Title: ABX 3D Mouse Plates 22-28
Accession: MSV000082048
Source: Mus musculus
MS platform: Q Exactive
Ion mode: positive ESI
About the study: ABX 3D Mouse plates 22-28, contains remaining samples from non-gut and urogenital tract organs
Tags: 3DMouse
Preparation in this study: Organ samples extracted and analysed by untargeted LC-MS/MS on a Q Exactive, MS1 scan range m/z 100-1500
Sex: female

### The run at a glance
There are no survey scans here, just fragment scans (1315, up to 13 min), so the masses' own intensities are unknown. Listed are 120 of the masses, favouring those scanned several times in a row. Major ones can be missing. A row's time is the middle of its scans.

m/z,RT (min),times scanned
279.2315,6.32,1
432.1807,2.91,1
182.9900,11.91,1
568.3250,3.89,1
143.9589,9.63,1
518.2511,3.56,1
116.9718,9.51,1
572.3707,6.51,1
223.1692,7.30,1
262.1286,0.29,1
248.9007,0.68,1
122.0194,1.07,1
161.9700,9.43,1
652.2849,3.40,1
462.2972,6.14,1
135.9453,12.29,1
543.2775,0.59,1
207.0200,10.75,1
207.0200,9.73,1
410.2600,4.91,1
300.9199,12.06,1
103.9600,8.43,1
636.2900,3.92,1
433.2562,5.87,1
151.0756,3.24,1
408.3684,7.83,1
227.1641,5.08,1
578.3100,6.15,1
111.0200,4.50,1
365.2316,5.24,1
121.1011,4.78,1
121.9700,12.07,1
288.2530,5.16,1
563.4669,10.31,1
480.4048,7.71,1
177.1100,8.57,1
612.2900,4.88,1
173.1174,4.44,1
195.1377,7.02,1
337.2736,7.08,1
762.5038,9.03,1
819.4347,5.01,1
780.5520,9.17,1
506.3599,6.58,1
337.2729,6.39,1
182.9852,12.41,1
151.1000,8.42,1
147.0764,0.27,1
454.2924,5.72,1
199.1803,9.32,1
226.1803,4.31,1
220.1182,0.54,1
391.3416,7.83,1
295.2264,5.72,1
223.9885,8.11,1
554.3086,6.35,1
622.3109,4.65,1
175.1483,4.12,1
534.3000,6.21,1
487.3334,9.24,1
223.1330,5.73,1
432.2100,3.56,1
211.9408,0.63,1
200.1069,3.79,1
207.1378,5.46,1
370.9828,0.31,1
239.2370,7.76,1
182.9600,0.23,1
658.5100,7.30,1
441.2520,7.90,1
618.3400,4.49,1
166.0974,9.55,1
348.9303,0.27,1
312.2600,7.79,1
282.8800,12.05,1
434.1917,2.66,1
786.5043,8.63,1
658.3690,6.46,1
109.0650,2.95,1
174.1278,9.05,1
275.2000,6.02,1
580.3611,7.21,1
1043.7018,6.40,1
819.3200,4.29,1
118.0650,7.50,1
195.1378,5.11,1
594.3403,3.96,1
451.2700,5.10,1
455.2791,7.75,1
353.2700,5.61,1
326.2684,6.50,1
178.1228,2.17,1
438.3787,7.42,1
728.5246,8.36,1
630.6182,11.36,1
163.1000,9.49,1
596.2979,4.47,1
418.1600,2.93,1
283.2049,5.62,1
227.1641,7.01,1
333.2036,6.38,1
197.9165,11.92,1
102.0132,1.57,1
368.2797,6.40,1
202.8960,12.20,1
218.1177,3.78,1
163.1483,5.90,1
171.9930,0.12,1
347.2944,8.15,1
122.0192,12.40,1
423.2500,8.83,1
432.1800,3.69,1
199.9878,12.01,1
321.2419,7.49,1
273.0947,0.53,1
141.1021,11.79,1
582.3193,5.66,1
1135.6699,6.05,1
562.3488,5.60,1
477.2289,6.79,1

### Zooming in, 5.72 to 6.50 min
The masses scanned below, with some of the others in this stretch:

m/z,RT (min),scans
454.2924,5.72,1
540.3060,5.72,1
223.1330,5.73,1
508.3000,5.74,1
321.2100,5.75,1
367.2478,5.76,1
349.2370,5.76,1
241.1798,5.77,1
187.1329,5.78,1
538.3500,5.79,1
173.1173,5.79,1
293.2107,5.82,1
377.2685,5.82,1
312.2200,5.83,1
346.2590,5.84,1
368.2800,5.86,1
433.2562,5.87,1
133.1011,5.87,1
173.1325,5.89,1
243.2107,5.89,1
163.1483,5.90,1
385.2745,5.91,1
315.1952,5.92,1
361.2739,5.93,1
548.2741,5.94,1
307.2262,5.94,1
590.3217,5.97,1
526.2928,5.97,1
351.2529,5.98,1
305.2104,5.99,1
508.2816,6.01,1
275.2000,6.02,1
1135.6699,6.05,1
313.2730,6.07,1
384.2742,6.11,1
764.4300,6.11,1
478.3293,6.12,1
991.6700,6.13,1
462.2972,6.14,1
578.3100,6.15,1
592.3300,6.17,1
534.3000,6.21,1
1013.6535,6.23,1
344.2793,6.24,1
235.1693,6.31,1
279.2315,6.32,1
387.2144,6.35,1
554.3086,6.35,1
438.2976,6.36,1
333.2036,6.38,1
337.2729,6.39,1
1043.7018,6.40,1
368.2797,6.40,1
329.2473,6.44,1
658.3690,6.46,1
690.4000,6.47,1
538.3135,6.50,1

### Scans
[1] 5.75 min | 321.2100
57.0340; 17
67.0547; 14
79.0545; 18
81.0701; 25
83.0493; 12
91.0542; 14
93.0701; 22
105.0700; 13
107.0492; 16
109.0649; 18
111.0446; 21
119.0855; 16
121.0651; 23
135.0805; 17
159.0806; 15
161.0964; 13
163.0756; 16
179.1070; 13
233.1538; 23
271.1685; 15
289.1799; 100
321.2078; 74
Low-mass fragments fit 121.0651 C8H9O+, 119.0855 C9H11+, 111.0446 C6H7O2+, 109.0649 C7H9O+, 107.0492 C7H7O+, 105.0700 C8H9+, 93.0701 C7H9+, 91.0542 C7H7+, 83.0493 C5H7O+, 81.0701 C6H9+, 79.0545 C6H7+, 67.0547 C5H7+, 57.0340 C3H5O+. No confident formula. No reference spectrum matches.

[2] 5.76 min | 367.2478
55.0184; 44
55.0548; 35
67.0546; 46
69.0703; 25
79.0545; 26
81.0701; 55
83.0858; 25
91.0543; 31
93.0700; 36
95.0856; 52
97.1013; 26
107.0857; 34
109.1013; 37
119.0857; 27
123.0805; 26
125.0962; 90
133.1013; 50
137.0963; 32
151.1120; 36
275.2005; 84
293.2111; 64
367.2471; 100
Ion formula C21H35O5+; adduct and structure open. Confidence 1.00.
Peak assignments:
- m/z 55.0184 C3H3O+
- m/z 55.0548 C4H7+
- m/z 67.0546 C5H7+
- m/z 69.0703 C5H9+
- m/z 79.0545 C6H7+
- m/z 81.0701 C6H9+
- m/z 83.0858 C6H11+
- m/z 91.0543 C7H7+
- m/z 93.0700 C7H9+
- m/z 95.0856 C7H11+
- m/z 97.1013 C7H13+
- m/z 107.0857 C8H11+
- m/z 109.1013 C8H13+
- m/z 119.0857 C9H11+
- m/z 123.0805 C8H11O+
- m/z 125.0962 C8H13O+
- m/z 133.1013 C10H13+
- m/z 137.0963 C9H13O+
- m/z 151.1120 C10H15O+
- m/z 275.2005 C18H27O2+ (C3H8O3 lost)
- m/z 293.2111 C18H29O3+ (C3H6O2 lost)
- m/z 367.2471 C21H35O5+ precursor

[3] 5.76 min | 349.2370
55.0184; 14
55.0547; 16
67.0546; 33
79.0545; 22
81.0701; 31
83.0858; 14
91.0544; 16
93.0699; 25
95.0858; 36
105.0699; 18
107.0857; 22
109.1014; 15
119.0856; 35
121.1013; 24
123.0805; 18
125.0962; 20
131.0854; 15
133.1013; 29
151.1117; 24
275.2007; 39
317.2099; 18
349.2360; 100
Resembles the [M+H-H2O]+ spectrum of FA 18:3;O2 (m/z 293.2111); the precursor differs by +C3H4O. Ion formula C21H33O4+. The link is tentative.
Peak assignments:
- m/z 55.0184 C3H3O+
- m/z 55.0547 C4H7+
- m/z 67.0546 C5H7+
- m/z 79.0545 C6H7+
- m/z 81.0701 C6H9+
- m/z 83.0858 C6H11+
- m/z 91.0544 C7H7+
- m/z 93.0699 C7H9+
- m/z 95.0858 C7H11+
- m/z 105.0699 C8H9+
- m/z 107.0857 C8H11+
- m/z 109.1014 C8H13+
- m/z 119.0856 C9H11+
- m/z 121.1013 C9H13+
- m/z 123.0805 C8H11O+
- m/z 125.0962 C8H13O+
- m/z 131.0854 C10H11+
- m/z 133.1013 C10H13+
- m/z 151.1117 C10H15O+ (C11H18O3 lost)
- m/z 275.2007 C18H27O2+ (C3H6O2 lost)
- m/z 349.2360 C21H33O4+ precursor

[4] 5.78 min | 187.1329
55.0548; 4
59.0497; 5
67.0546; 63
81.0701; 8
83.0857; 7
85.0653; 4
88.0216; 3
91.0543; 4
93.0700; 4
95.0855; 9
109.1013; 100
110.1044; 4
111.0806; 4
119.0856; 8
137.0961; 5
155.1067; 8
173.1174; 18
C10H19O3+; most likely C10H18O3 as [M+H]+. No structure assigned. Confidence 0.99.
Peak assignments:
- m/z 59.0497 C3H7O+ (C7H12O2 lost)
- m/z 67.0546 C5H7+ (C5H12O3 lost)
- m/z 81.0701 C6H9+ (C4H10O3 lost)
- m/z 83.0857 C6H11+ (C4H8O3 lost)
- m/z 95.0855 C7H11+ (C3H8O3 lost)
- m/z 109.1013 C8H13+ (C2H6O3 lost)
- m/z 119.0856 C9H11+
- m/z 137.0961 C9H13O+
- m/z 155.1067 C9H15O2+ (CH4O lost)
- m/z 173.1174 C9H17O3+ (CH2 lost)
Chance of each structure for C10H18O3 [M+H]+:
- Methyl 9-oxononanoate, COC(=O)CCCCCCCC=O (0.18)
- none of these (0.82)

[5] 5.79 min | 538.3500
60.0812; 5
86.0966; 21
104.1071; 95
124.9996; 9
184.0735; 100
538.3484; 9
[M+H]+ of LPC 18:1;O, C26H52NO8P. Confidence 0.91.
Peak assignments:
- m/z 60.0812 C3H10N+
- m/z 86.0966 C5H12N+
- m/z 104.1071 C5H14NO+
- m/z 124.9996 C2H6O4P+
- m/z 184.0735 C5H15NO4P+
- m/z 538.3484 C26H53NO8P+ precursor

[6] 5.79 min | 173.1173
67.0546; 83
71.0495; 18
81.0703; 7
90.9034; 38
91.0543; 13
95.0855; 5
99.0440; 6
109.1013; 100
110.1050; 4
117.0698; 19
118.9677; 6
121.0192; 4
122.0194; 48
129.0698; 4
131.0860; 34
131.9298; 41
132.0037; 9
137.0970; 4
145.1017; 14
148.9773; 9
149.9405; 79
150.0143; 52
C9H17O3+; most likely C9H16O3 as [M+H]+. No structure assigned.

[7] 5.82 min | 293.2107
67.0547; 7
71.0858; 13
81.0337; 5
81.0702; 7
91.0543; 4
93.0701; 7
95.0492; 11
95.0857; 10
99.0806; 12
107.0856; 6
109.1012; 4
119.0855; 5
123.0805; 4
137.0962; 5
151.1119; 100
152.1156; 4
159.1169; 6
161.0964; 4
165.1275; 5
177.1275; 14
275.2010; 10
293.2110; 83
Level 3: related to FA 18:3;O, with -H2 (-2.0157 Da). Formula C18H28O3, [M+H]+. Treat the relationship as a lead only.
Peak assignments:
- m/z 67.0547 C5H7+
- m/z 71.0858 C5H11+
- m/z 81.0337 C5H5O+
- m/z 81.0702 C6H9+
- m/z 91.0543 C7H7+
- m/z 93.0701 C7H9+
- m/z 95.0492 C6H7O+ (C12H22O2 lost)
- m/z 95.0857 C7H11+ (C11H18O3 lost)
- m/z 99.0806 C6H11O+ (C12H18O2 lost)
- m/z 107.0856 C8H11+ (C10H18O3 lost)
- m/z 109.1012 C8H13+ (C10H16O3 lost)
- m/z 119.0855 C9H11+ (C9H18O3 lost)
- m/z 123.0805 C8H11O+ (C10H18O2 lost)
- m/z 151.1119 C10H15O+ (C8H14O2 lost)
- m/z 159.1169 C12H15+ (C6H14O3 lost)
- m/z 165.1275 C11H17O+ (C7H12O2 lost)
- m/z 177.1275 C12H17O+ (C6H12O2 lost)
- m/z 275.2010 C18H27O2+ (H2O lost)
- m/z 293.2110 C18H29O3+ precursor

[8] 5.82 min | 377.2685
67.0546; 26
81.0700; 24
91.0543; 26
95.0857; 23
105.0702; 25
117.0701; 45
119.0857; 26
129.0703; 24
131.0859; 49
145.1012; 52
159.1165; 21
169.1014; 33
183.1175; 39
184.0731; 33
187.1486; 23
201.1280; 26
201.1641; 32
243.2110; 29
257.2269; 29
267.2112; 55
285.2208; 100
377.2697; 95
Level 4: C23H37O4+.
Peak assignments:
- m/z 67.0546 C5H7+
- m/z 81.0700 C6H9+
- m/z 91.0543 C7H7+
- m/z 95.0857 C7H11+
- m/z 105.0702 C8H9+
- m/z 117.0701 C9H9+
- m/z 119.0857 C9H11+
- m/z 129.0703 C10H9+
- m/z 131.0859 C10H11+
- m/z 145.1012 C11H13+
- m/z 159.1165 C12H15+
- m/z 169.1014 C13H13+
- m/z 183.1175 C14H15+
- m/z 187.1486 C14H19+ (C9H18O4 lost)
- m/z 201.1280 C14H17O+ (C9H20O3 lost)
- m/z 201.1641 C15H21+ (C8H16O4 lost)
- m/z 243.2110 C18H27+ (C5H10O4 lost)
- m/z 257.2269 C19H29+ (C4H8O4 lost)
- m/z 267.2112 C20H27+
- m/z 285.2208 C20H29O+ (C3H8O3 lost)
- m/z 377.2697 C23H37O4+ precursor

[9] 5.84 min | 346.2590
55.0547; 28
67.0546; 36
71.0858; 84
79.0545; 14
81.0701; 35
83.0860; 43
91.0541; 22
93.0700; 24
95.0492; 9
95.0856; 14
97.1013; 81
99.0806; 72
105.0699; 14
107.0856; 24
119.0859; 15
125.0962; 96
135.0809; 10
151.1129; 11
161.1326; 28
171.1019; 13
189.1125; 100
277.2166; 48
Ion formula C18H36NO5+; adduct and structure open. Confidence 0.91.
Peak assignments:
- m/z 55.0547 C4H7+
- m/z 67.0546 C5H7+
- m/z 71.0858 C5H11+
- m/z 79.0545 C6H7+
- m/z 81.0701 C6H9+
- m/z 83.0860 C6H11+
- m/z 91.0541 C7H7+
- m/z 93.0700 C7H9+
- m/z 95.0492 C6H7O+
- m/z 95.0856 C7H11+
- m/z 97.1013 C7H13+
- m/z 99.0806 C6H11O+
- m/z 105.0699 C8H9+
- m/z 107.0856 C8H11+
- m/z 119.0859 C9H11+
- m/z 125.0962 C8H13O+
- m/z 135.0809 C9H11O+
- m/z 161.1326 C12H17+
- m/z 171.1019 C9H15O3+ (C9H21NO2 lost)
- m/z 189.1125 C9H17O4+ (C9H19NO lost)

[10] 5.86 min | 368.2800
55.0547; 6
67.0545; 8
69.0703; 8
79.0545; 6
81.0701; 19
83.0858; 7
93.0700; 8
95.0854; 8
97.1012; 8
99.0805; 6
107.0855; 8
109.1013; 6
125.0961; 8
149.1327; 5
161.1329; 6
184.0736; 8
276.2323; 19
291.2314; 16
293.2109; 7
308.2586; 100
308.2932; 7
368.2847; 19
Ion formula C21H38NO4+; adduct and structure open. Confidence 1.00.
Peak assignments:
- m/z 55.0547 C4H7+
- m/z 67.0545 C5H7+
- m/z 69.0703 C5H9+
- m/z 79.0545 C6H7+
- m/z 81.0701 C6H9+
- m/z 83.0858 C6H11+
- m/z 93.0700 C7H9+
- m/z 95.0854 C7H11+
- m/z 97.1012 C7H13+
- m/z 99.0805 C6H11O+
- m/z 107.0855 C8H11+
- m/z 109.1013 C8H13+
- m/z 125.0961 C8H13O+
- m/z 149.1327 C11H17+
- m/z 161.1329 C12H17+
- m/z 276.2323 C18H30NO+ (C3H8O3 lost)
- m/z 291.2314 C19H31O2+ (C2H7NO2 lost)
- m/z 293.2109 C18H29O3+ (C3H9NO lost)
- m/z 308.2586 C19H34NO2+ (C2H4O2 lost)

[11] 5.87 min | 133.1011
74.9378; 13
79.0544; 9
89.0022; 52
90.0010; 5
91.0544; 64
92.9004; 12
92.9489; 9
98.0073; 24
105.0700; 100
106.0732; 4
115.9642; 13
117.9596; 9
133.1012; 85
Ion formula C10H13+; adduct and structure open. Confidence 1.00.
Peak assignments:
- m/z 79.0544 C6H7+ (C4H6 lost)
- m/z 91.0544 C7H7+ (C3H6 lost)
- m/z 105.0700 C8H9+ (C2H4 lost)
- m/z 133.1012 C10H13+ precursor

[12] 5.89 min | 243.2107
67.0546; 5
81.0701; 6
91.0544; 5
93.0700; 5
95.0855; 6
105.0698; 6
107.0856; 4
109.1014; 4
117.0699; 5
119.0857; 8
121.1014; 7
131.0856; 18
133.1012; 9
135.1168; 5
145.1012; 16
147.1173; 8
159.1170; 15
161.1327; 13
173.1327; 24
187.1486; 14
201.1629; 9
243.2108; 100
Ion formula C18H27+; adduct and structure open. Confidence 1.00.
Peak assignments:
- m/z 67.0546 C5H7+ (C13H20 lost)
- m/z 81.0701 C6H9+ (C12H18 lost)
- m/z 91.0544 C7H7+ (C11H20 lost)
- m/z 93.0700 C7H9+ (C11H18 lost)
- m/z 95.0855 C7H11+ (C11H16 lost)
- m/z 105.0698 C8H9+ (C10H18 lost)
- m/z 107.0856 C8H11+ (C10H16 lost)
- m/z 109.1014 C8H13+ (C10H14 lost)
- m/z 117.0699 C9H9+ (C9H18 lost)
- m/z 119.0857 C9H11+ (C9H16 lost)
- m/z 121.1014 C9H13+ (C9H14 lost)
- m/z 131.0856 C10H11+ (C8H16 lost)
- m/z 133.1012 C10H13+ (C8H14 lost)
- m/z 135.1168 C10H15+ (C8H12 lost)
- m/z 145.1012 C11H13+ (C7H14 lost)
- m/z 147.1173 C11H15+ (C7H12 lost)
- m/z 159.1170 C12H15+ (C6H12 lost)
- m/z 161.1327 C12H17+ (C6H10 lost)
- m/z 173.1327 C13H17+ (C5H10 lost)
- m/z 187.1486 C14H19+ (C4H8 lost)
- m/z 201.1629 C15H21+ (C3H6 lost)
- m/z 243.2108 C18H27+ precursor
Chance of each structure for C18H28O [M+H-H2O]+:
- CCC=CCC=CCC=CC=CC(O)CC=CCC (in silico) (0.04)
- CCC=CCC=CC=CC(O)CC=CCC=CCC (in silico) (0.03)
- CCC=CCC=CCC=CCC=CC=CC(O)CC (in silico) (0.03)
- none of these (0.90)

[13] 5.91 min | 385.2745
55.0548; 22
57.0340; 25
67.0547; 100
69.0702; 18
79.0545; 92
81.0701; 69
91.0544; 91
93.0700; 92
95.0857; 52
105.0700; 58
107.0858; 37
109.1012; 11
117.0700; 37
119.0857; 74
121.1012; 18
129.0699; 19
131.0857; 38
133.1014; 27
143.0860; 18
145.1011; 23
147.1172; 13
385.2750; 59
Ion formula C25H37O3+; adduct and structure open. May be an in-source fragment. Confidence 0.99.
Peak assignments:
- m/z 55.0548 C4H7+
- m/z 57.0340 C3H5O+
- m/z 67.0547 C5H7+
- m/z 69.0702 C5H9+
- m/z 79.0545 C6H7+
- m/z 81.0701 C6H9+
- m/z 91.0544 C7H7+
- m/z 93.0700 C7H9+
- m/z 95.0857 C7H11+
- m/z 105.0700 C8H9+
- m/z 107.0858 C8H11+
- m/z 109.1012 C8H13+
- m/z 117.0700 C9H9+
- m/z 119.0857 C9H11+
- m/z 121.1012 C9H13+
- m/z 129.0699 C10H9+
- m/z 131.0857 C10H11+
- m/z 133.1014 C10H13+
- m/z 143.0860 C11H11+
- m/z 145.1011 C11H13+
- m/z 147.1172 C11H15+
- m/z 385.2750 C25H37O3+ precursor

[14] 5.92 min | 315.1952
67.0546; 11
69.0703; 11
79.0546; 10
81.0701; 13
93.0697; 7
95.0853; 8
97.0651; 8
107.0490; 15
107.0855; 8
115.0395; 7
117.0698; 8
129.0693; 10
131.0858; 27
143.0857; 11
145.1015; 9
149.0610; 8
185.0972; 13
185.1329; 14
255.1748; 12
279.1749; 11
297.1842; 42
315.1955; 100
Ion formula C20H27O3+; adduct and structure open. Confidence 1.00.
Peak assignments:
- m/z 67.0546 C5H7+
- m/z 69.0703 C5H9+
- m/z 79.0546 C6H7+
- m/z 81.0701 C6H9+
- m/z 93.0697 C7H9+
- m/z 95.0853 C7H11+
- m/z 97.0651 C6H9O+
- m/z 107.0490 C7H7O+
- m/z 107.0855 C8H11+
- m/z 115.0395 C5H7O3+
- m/z 117.0698 C9H9+ (C11H18O3 lost)
- m/z 129.0693 C10H9+ (C10H18O3 lost)
- m/z 131.0858 C10H11+ (C10H16O3 lost)
- m/z 143.0857 C11H11+ (C9H16O3 lost)
- m/z 145.1015 C11H13+ (C9H14O3 lost)
- m/z 185.0972 C13H13O+ (C7H14O2 lost)
- m/z 185.1329 C14H17+ (C6H10O3 lost)
- m/z 255.1748 C18H23O+ (C2H4O2 lost)
- m/z 279.1749 C20H23O+ (2 H2O lost)
- m/z 297.1842 C20H25O2+ (H2O lost)
- m/z 315.1955 C20H27O3+ precursor

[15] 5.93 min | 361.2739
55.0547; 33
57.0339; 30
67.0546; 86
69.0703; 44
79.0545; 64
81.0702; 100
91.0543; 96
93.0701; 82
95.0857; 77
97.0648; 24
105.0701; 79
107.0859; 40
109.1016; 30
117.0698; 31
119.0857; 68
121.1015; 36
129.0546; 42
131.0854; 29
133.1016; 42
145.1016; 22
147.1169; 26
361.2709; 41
Ion formula C23H37O3+; adduct and structure open. Confidence 1.00.
Peak assignments:
- m/z 55.0547 C4H7+
- m/z 57.0339 C3H5O+
- m/z 67.0546 C5H7+
- m/z 69.0703 C5H9+
- m/z 79.0545 C6H7+
- m/z 81.0702 C6H9+
- m/z 91.0543 C7H7+
- m/z 93.0701 C7H9+
- m/z 95.0857 C7H11+
- m/z 97.0648 C6H9O+
- m/z 105.0701 C8H9+
- m/z 107.0859 C8H11+
- m/z 109.1016 C8H13+
- m/z 117.0698 C9H9+
- m/z 119.0857 C9H11+
- m/z 121.1015 C9H13+
- m/z 129.0546 C6H9O3+
- m/z 131.0854 C10H11+
- m/z 133.1016 C10H13+
- m/z 145.1016 C11H13+
- m/z 147.1169 C11H15+
- m/z 361.2709 C23H37O3+ precursor

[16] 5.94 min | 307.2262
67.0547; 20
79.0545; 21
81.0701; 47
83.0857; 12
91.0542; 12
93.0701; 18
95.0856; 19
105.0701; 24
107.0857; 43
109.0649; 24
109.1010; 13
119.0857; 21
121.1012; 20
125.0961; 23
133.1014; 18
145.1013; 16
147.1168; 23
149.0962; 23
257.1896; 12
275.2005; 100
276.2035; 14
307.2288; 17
Ion formula C19H31O3+; adduct and structure open. Confidence 1.00.
Peak assignments:
- m/z 67.0547 C5H7+
- m/z 79.0545 C6H7+
- m/z 81.0701 C6H9+
- m/z 83.0857 C6H11+
- m/z 91.0542 C7H7+
- m/z 93.0701 C7H9+
- m/z 95.0856 C7H11+
- m/z 105.0701 C8H9+
- m/z 107.0857 C8H11+
- m/z 109.0649 C7H9O+ (C12H22O2 lost)
- m/z 109.1010 C8H13+ (C11H18O3 lost)
- m/z 119.0857 C9H11+ (C10H20O3 lost)
- m/z 121.1012 C9H13+ (C10H18O3 lost)
- m/z 125.0961 C8H13O+ (C11H18O2 lost)
- m/z 133.1014 C10H13+ (C9H18O3 lost)
- m/z 145.1013 C11H13+ (C8H18O3 lost)
- m/z 147.1168 C11H15+ (C8H16O3 lost)
- m/z 149.0962 C10H13O+ (C9H18O2 lost)
- m/z 257.1896 C18H25O+
- m/z 275.2005 C18H27O2+ (CH4O lost)
- m/z 307.2288 C19H31O3+ precursor

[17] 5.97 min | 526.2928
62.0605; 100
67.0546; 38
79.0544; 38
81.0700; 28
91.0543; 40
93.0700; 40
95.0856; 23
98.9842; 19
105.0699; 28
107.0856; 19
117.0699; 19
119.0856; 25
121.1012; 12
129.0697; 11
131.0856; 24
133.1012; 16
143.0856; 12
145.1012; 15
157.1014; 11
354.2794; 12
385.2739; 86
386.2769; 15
Fragments are those of a lysophosphatidylethanolamine. Mass fits LPE 22:6, C27H44NO7P, as [M+H]+.
Peak assignments:
- m/z 62.0605 C2H8NO+
- m/z 67.0546 C5H7+
- m/z 79.0544 C6H7+
- m/z 81.0700 C6H9+
- m/z 91.0543 C7H7+
- m/z 93.0700 C7H9+
- m/z 95.0856 C7H11+
- m/z 98.9842 H4O4P+
- m/z 105.0699 C8H9+
- m/z 107.0856 C8H11+
- m/z 117.0699 C9H9+
- m/z 119.0856 C9H11+
- m/z 121.1012 C9H13+
- m/z 129.0697 C10H9+
- m/z 131.0856 C10H11+
- m/z 133.1012 C10H13+
- m/z 143.0856 C11H11+
- m/z 145.1012 C11H13+
- m/z 157.1014 C12H13+
- m/z 354.2794 C24H36NO+ (C3H9O6P lost)
- m/z 385.2739 C25H37O3+ (C2H8NO4P lost)

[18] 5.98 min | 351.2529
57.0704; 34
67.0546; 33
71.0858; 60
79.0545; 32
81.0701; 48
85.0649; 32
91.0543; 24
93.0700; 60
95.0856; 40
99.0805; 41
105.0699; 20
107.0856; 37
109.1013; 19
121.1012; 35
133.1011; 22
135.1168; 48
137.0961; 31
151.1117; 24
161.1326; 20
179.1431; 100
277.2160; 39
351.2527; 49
Ion formula C21H35O4+; adduct and structure open. Confidence 1.00.
Peak assignments:
- m/z 57.0704 C4H9+
- m/z 67.0546 C5H7+
- m/z 71.0858 C5H11+
- m/z 79.0545 C6H7+
- m/z 81.0701 C6H9+
- m/z 85.0649 C5H9O+
- m/z 91.0543 C7H7+
- m/z 93.0700 C7H9+
- m/z 95.0856 C7H11+
- m/z 99.0805 C6H11O+
- m/z 105.0699 C8H9+
- m/z 107.0856 C8H11+
- m/z 109.1013 C8H13+
- m/z 121.1012 C9H13+
- m/z 133.1011 C10H13+
- m/z 135.1168 C10H15+
- m/z 137.0961 C9H13O+
- m/z 151.1117 C10H15O+
- m/z 161.1326 C12H17+ (C9H18O4 lost)
- m/z 179.1431 C12H19O+ (C9H16O3 lost)
- m/z 277.2160 C18H29O2+ (C3H6O2 lost)
- m/z 351.2527 C21H35O4+ precursor

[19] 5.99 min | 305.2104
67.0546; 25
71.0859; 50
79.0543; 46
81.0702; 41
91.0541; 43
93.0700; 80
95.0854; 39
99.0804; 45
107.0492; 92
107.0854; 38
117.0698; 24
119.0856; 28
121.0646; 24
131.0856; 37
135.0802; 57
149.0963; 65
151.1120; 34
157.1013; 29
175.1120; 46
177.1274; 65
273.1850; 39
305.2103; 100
Ion formula C19H29O3+; adduct and structure open. Confidence 0.99.
Peak assignments:
- m/z 67.0546 C5H7+
- m/z 71.0859 C5H11+
- m/z 79.0543 C6H7+
- m/z 81.0702 C6H9+
- m/z 91.0541 C7H7+
- m/z 93.0700 C7H9+
- m/z 95.0854 C7H11+
- m/z 99.0804 C6H11O+
- m/z 107.0492 C7H7O+ (C12H22O2 lost)
- m/z 107.0854 C8H11+ (C11H18O3 lost)
- m/z 117.0698 C9H9+ (C10H20O3 lost)
- m/z 119.0856 C9H11+ (C10H18O3 lost)
- m/z 121.0646 C8H9O+ (C11H20O2 lost)
- m/z 131.0856 C10H11+ (C9H18O3 lost)
- m/z 135.0802 C9H11O+ (C10H18O2 lost)
- m/z 149.0963 C10H13O+ (C9H16O2 lost)
- m/z 151.1120 C10H15O+ (C9H14O2 lost)
- m/z 157.1013 C12H13+ (C7H16O3 lost)
- m/z 175.1120 C12H15O+ (C7H14O2 lost)
- m/z 177.1274 C12H17O+ (C7H12O2 lost)
- m/z 273.1850 C18H25O2+ (CH4O lost)
- m/z 305.2103 C19H29O3+ precursor

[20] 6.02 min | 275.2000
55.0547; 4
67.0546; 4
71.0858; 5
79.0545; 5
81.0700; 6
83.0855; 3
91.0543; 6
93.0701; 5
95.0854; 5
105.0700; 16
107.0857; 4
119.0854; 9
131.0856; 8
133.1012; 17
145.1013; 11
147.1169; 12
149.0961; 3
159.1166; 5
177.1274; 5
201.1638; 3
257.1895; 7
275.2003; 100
Ion formula C18H27O2+; adduct and structure open. Confidence 1.00. Likely class: Fatty Acyls.
Peak assignments:
- m/z 55.0547 C4H7+
- m/z 67.0546 C5H7+
- m/z 71.0858 C5H11+
- m/z 79.0545 C6H7+ (C12H20O2 lost)
- m/z 81.0700 C6H9+ (C12H18O2 lost)
- m/z 83.0855 C6H11+ (C12H16O2 lost)
- m/z 91.0543 C7H7+ (C11H20O2 lost)
- m/z 93.0701 C7H9+ (C11H18O2 lost)
- m/z 95.0854 C7H11+ (C11H16O2 lost)
- m/z 105.0700 C8H9+ (C10H18O2 lost)
- m/z 107.0857 C8H11+ (C10H16O2 lost)
- m/z 119.0854 C9H11+ (C9H16O2 lost)
- m/z 131.0856 C10H11+ (C8H16O2 lost)
- m/z 133.1012 C10H13+ (C8H14O2 lost)
- m/z 145.1013 C11H13+ (C7H14O2 lost)
- m/z 147.1169 C11H15+ (C7H12O2 lost)
- m/z 149.0961 C10H13O+ (C8H14O lost)
- m/z 159.1166 C12H15+ (C6H12O2 lost)
- m/z 177.1274 C12H17O+ (C6H10O lost)
- m/z 201.1638 C15H21+ (C3H6O2 lost)
- m/z 257.1895 C18H25O+ (H2O lost)
- m/z 275.2003 C18H27O2+ precursor
Chance of each structure for C18H28O3 [M+H-H2O]+:
- FA 18:4+1O, CCC=CCC1C(=O)C=CC1CCCCCCCC(=O)O (0.12)
- 10-OPDA, CCC=CCC1C=CC(=O)C1CCCCCCCC(=O)O (0.03)
- none of these (0.85)

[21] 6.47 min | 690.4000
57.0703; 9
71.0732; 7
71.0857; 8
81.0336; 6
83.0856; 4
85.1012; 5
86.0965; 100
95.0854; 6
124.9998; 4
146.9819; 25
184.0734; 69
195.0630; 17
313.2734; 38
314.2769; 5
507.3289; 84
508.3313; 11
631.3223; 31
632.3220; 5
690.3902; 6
Low-mass fragments fit 95.0854 C7H11+, 86.0965 C5H12N+, 81.0336 C5H5O+, 71.0857 C5H11+, 57.0703 C4H9+. No confident formula. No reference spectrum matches.

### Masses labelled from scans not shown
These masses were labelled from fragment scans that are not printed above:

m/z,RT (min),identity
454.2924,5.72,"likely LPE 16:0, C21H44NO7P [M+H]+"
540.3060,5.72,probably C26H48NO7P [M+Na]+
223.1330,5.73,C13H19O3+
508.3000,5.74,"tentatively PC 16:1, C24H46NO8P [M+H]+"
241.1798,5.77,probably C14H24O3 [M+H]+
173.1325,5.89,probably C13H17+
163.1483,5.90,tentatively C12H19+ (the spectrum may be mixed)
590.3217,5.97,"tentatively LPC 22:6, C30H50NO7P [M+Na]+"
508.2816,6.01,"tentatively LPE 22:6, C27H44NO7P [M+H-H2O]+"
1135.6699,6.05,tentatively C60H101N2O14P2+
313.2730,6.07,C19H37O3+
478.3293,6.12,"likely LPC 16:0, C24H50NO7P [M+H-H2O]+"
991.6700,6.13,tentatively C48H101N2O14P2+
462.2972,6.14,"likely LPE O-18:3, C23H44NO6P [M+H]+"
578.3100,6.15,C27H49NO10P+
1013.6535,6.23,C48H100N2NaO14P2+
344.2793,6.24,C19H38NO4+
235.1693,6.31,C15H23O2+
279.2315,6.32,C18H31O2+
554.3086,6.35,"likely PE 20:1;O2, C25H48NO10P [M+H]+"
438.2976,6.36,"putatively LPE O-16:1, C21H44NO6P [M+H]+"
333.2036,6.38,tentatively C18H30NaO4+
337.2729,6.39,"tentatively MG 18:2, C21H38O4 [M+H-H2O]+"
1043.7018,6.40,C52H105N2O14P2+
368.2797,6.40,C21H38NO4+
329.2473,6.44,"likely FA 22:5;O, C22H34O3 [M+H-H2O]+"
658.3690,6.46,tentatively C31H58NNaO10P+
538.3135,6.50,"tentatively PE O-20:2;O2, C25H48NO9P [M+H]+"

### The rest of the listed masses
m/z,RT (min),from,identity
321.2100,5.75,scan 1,unassigned
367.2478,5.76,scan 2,C21H35O5+
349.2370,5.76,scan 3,C21H33O4+
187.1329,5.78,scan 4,probably C10H18O3 [M+H]+
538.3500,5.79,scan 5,"LPC 18:1;O, C26H52NO8P [M+H]+"
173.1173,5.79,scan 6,probably C9H16O3 [M+H]+
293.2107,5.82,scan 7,probably C18H28O3 [M+H]+
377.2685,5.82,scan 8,C23H37O4+
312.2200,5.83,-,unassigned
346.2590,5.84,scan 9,C18H36NO5+
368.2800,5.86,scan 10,C21H38NO4+
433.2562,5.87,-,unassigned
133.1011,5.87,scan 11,C10H13+
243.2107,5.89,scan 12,C18H27+
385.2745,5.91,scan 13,C25H37O3+
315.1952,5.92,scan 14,C20H27O3+
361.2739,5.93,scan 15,C23H37O3+
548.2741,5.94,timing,probably [M+Na]+ of the molecule that gives 526.2928 (LPE 22:6)
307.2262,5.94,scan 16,C19H31O3+
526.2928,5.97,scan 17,"LPE 22:6, C27H44NO7P [M+H]+"
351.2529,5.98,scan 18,C21H35O4+
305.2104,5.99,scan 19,C19H29O3+
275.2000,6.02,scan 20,C18H27O2+
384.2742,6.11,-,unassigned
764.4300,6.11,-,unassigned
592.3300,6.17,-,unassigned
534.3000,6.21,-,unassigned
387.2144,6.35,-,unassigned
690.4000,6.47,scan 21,unassigned

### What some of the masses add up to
- At 5.97 min, 2 masses probably come from one molecule, LPE 22:6 (C27H44NO7P): 526.2928 [M+H]+ and 548.2741 [M+Na]+.